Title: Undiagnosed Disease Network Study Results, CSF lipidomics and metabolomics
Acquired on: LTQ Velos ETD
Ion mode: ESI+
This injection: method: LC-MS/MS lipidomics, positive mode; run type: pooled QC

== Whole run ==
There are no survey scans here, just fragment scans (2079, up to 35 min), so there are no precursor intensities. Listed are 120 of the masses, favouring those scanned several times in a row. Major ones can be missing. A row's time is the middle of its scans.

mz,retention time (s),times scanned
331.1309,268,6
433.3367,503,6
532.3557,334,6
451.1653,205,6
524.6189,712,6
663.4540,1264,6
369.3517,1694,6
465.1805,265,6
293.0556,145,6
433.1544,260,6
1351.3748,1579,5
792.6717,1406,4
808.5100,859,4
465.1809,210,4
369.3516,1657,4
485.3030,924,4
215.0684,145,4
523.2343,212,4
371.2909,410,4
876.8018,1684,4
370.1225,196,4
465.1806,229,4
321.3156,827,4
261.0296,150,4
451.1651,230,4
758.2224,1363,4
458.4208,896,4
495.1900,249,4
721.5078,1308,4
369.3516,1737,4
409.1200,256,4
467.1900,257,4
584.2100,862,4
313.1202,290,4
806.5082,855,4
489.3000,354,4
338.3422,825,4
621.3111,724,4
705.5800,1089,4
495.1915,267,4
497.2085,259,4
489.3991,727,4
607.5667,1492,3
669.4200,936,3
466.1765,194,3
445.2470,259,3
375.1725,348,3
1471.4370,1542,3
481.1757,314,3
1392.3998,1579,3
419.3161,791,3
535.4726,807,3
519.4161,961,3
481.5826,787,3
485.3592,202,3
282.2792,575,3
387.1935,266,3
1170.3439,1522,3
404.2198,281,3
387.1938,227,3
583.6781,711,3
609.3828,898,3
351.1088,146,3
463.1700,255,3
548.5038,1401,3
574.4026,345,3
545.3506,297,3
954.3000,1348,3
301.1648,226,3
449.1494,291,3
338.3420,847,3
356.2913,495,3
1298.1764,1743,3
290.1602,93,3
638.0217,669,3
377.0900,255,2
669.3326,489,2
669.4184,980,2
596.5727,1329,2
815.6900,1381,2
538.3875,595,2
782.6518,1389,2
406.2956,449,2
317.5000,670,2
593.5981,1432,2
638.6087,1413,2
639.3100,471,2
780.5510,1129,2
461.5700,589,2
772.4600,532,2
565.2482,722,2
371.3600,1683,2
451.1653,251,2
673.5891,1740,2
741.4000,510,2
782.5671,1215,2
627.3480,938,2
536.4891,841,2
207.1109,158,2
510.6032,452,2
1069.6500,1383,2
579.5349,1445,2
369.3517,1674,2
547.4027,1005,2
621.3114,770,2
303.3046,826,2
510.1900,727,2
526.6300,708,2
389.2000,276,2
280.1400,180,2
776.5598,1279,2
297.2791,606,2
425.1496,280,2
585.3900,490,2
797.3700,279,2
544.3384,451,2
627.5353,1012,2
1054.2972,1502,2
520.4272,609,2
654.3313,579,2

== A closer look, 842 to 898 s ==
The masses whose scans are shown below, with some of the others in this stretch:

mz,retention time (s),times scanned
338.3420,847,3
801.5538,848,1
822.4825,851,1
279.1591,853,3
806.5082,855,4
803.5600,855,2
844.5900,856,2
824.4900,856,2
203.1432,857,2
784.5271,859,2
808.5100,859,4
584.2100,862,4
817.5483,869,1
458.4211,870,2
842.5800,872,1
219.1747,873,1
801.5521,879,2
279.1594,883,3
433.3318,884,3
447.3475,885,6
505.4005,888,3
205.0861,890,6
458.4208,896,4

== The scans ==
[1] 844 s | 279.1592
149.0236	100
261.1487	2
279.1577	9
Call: [M+H]+ of C16H22O4; a weak lead is Dibutyl phthalate, CCCCOC(=O)c1ccccc1C(=O)OCCCC or something close to it.
Peak assignments: 149.0236 C8H5O3+ (loss of C8H18O); 279.1577 C16H23O4+ (precursor)

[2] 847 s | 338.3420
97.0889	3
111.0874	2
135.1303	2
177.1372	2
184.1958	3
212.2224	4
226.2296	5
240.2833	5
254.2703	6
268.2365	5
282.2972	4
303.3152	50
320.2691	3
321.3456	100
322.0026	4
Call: Ion formula C22H44NO+; adduct and structure open. A better scan would help confirm this. Some main peaks are unassigned, so the spectrum may be mixed.

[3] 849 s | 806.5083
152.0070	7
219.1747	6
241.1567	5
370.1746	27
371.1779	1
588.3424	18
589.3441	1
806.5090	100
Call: [M+Na]+ of C48H69N3O6; a weak lead is CC(C)Cc1cc(Cn2c(=O)n(Cc3cc(CC(C)C)c(O)c(C(C)(C)C)c3)c(=O)n(Cc3cc(CC(C)C)c(O)c(C(C)(C)C)c3)c2=O)cc(C(C)(C)C)c1O or something close to it.
Peak assignments: 152.0070 C3H3N3NaO3+; 219.1747 C15H23O+; 241.1567 C15H22NaO+; 370.1746 C18H25N3NaO4+; 806.5090 C48H69N3NaO6+ (precursor)

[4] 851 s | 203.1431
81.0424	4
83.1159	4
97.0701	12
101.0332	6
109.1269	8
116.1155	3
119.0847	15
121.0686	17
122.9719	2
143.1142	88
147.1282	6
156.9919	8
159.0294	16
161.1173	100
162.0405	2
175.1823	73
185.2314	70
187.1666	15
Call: Best ion formula, uncertain: C14H19O+. A better scan would help confirm this. Some main peaks are unassigned, so the spectrum may be mixed.

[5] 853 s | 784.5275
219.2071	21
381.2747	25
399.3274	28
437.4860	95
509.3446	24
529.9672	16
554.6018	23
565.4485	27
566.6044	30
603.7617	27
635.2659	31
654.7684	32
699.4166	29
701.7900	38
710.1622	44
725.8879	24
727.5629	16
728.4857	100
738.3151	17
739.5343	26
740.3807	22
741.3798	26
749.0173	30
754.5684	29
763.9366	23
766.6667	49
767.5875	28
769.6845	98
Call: Elutes with scan 3, and the two masses fit one molecule, C48H69N3O6, as [M+Na]+ there and [M+H]+ here. That would make the ion C48H70N3O6+.

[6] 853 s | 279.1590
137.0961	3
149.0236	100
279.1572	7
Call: [M+H]+ of C16H22O4; a weak lead is Dibutyl phthalate, CCCCOC(=O)c1ccccc1C(=O)OCCCC or something close to it.
Peak assignments: 149.0236 C8H5O3+ (loss of C8H18O); 279.1572 C16H23O4+ (precursor)

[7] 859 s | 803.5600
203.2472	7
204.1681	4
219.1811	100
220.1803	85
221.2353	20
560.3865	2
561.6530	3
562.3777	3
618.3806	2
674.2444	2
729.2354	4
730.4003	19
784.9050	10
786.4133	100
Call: Tentatively Irganox 3114, CC(C)(C)c1cc(Cn2c(=O)n(Cc3cc(C(C)(C)C)c(O)c(C(C)(C)C)c3)c(=O)n(Cc3cc(C(C)(C)C)c(O)c(C(C)(C)C)c3)c2=O)cc(C(C)(C)C)c1O (C48H69N3O6, [M+NH4]+). What was isolated is the M+2 isotope of that ion.

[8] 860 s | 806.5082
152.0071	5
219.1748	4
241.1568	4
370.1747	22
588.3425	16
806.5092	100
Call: [M+Na]+ of C48H69N3O6; a weak lead is CC(C)Cc1cc(Cn2c(=O)n(Cc3cc(CC(C)C)c(O)c(C(C)(C)C)c3)c(=O)n(Cc3cc(CC(C)C)c(O)c(C(C)(C)C)c3)c2=O)cc(C(C)(C)C)c1O or something close to it.
Peak assignments: 152.0071 C3H3N3NaO3+; 219.1748 C15H23O+; 241.1568 C15H22NaO+; 370.1747 C18H25N3NaO4+; 806.5092 C48H69N3NaO6+ (precursor)

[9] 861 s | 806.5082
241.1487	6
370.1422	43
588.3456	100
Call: Ion C48H69N3NaO6+, likely [M+Na]+ of C48H69N3O6; structure open. Class: Benzene and substituted derivatives. A better scan would help confirm this.
Peak assignments: 370.1422 C22H21NNaO3+

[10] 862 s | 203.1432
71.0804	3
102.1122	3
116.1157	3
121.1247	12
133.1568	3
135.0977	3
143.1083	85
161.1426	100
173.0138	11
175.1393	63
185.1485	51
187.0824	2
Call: Best ion formula, uncertain: C14H19O+. A better scan would help confirm this. Some main peaks are unassigned, so the spectrum may be mixed.

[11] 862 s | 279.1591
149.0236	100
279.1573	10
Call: Ion C16H23O4+, likely [M+H]+ of C16H22O4; structure open.
Chance of each structure for C16H22O4 [M+H]+: Octyl hydrogen phthalate, CCCCCCCCOC(=O)c1ccccc1C(=O)O, p=0.28; Dibutyl phthalate, CCCCOC(=O)c1ccccc1C(=O)OCCCC, p=0.06; Diisobutyl phthalate, CC(C)COC(=O)c1ccccc1C(=O)OCC(C)C, p=0.06; other, p=0.60
Peak assignments: 149.0236 C8H5O3+ (loss of C8H18O); 279.1573 C16H23O4+ (precursor)

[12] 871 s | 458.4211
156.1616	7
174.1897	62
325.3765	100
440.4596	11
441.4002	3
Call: Ion formula C27H56NO4+; adduct and structure open. A better scan would help confirm this.

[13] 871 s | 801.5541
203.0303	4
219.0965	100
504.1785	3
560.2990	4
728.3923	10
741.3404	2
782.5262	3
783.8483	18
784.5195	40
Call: Best ion formula, uncertain: C48H73N4O6+. A better scan would help confirm this.

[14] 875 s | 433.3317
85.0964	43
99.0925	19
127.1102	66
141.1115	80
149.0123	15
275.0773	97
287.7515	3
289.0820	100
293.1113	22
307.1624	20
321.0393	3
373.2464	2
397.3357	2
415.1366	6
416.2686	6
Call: Best ion formula, uncertain: C27H45O4+. A better scan would help confirm this. Some main peaks are unassigned, so the spectrum may be mixed.

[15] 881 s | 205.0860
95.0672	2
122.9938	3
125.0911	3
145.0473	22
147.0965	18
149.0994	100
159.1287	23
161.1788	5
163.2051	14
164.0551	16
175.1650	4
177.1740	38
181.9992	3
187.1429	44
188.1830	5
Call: Ion formula C12H13O3+; adduct and structure open. A better scan would help confirm this. Some main peaks are unassigned, so the spectrum may be mixed.

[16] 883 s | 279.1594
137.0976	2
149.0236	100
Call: Ion C16H23O4+, likely [M+H]+ of C16H22O4; structure open. Class: Benzene and substituted derivatives.
Peak assignments: 149.0236 C8H5O3+ (loss of C8H18O)

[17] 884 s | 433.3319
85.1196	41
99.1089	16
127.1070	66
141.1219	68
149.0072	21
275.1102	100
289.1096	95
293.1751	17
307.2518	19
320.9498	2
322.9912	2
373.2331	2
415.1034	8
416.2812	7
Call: Ion formula C27H45O4+; adduct and structure open. A better scan would help confirm this. Some main peaks are unassigned, so the spectrum may be mixed.

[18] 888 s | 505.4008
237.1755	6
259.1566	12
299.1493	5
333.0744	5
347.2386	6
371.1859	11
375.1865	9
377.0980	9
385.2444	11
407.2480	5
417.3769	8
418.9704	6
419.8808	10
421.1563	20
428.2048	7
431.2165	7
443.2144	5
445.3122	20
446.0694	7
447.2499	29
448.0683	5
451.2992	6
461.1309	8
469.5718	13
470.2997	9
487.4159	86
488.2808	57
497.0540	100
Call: Best ion formula, uncertain: C30H53N2O4+. A better scan would help confirm this. Some main peaks are unassigned, so the spectrum may be mixed.

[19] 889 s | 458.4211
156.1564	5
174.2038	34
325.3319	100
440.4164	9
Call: Ion formula C27H56NO4+; adduct and structure open. A better scan would help confirm this.

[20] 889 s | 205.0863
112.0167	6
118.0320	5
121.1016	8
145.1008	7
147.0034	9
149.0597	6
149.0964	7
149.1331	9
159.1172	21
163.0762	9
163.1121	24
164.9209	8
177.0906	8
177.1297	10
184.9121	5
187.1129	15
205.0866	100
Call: Best ion formula, uncertain: C12H13O3+. A better scan would help confirm this.

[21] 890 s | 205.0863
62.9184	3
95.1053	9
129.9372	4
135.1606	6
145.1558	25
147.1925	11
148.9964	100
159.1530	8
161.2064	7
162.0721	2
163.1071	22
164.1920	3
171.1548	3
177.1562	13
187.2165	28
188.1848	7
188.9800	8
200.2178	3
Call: Best ion formula, uncertain: C12H13O3+. A better scan would help confirm this. Some main peaks are unassigned, so the spectrum may be mixed.

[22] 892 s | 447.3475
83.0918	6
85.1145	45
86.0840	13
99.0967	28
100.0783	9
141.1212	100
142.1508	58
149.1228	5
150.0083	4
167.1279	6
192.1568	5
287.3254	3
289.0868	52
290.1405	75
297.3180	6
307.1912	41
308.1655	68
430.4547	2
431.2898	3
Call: Best ion formula, uncertain: C28H47O4+. Some main peaks are unassigned, so the spectrum may be mixed.

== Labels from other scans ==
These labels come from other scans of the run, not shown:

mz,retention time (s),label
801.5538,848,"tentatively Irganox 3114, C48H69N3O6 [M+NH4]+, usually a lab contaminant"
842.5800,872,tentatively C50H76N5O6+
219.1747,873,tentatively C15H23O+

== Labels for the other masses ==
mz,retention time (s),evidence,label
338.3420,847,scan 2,probably C22H44NO+ (the spectrum may be mixed)
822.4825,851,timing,"probably [M+K]+ of the molecule that gives 806.5082 (C48H69N3O6), usually a lab contaminant"
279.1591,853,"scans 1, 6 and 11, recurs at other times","tentatively Dibutyl phthalate or an isomer, C16H22O4 [M+H]+, usually a lab contaminant (perhaps background, or a peak's tail)"
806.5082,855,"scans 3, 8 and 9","tentatively CC(C)Cc1cc(Cn2c(=O)n(Cc3cc(CC(C)C)c(O)c(C(C)(C)C)c3)c(=O)n(Cc3cc(CC(C)C)c(O)c(C(C)(C)C)c3)c2=O)cc(C(C)(C)C)c1O or an isomer, C48H69N3O6 [M+Na]+, usually a lab contaminant"
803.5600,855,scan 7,perhaps an isotope peak of C48H73N4O6+
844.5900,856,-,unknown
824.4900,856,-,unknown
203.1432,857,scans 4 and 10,tentatively C14H19O+ (the spectrum may be mixed)
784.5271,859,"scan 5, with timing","probably [M+H]+ of the molecule that gives 806.5082 (C48H69N3O6), usually a lab contaminant"
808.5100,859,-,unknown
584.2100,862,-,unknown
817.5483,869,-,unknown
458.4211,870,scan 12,probably C27H56NO4+
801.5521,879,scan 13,tentatively C48H73N4O6+
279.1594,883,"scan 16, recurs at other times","probably C16H22O4 [M+H]+ (perhaps background, or a peak's tail)"
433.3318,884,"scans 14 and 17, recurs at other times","tentatively C27H45O4+ (the spectrum may be mixed) (perhaps background, or a peak's tail)"
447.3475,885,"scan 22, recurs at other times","tentatively C28H47O4+ (the spectrum may be mixed) (perhaps background, or a peak's tail)"
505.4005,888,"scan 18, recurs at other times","tentatively C30H53N2O4+ (the spectrum may be mixed) (perhaps background, or a peak's tail)"
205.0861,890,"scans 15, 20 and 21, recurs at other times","probably C12H13O3+ (the spectrum may be mixed) (perhaps background, or a peak's tail)"
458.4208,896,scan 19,probably C27H56NO4+

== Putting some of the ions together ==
- At 855 s, 3 masses probably come from one molecule, tentatively CC(C)Cc1cc(Cn2c(=O)n(Cc3cc(CC(C)C)c(O)c(C(C)(C)C)c3)c(=O)n(Cc3cc(CC(C)C)c(O)c(C(C)(C)C)c3)c2=O)cc(C(C)(C)C)c1O or an isomer (C48H69N3O6), usually a lab contaminant: 806.5082 [M+Na]+, 784.5271 [M+H]+ and 822.4825 [M+K]+.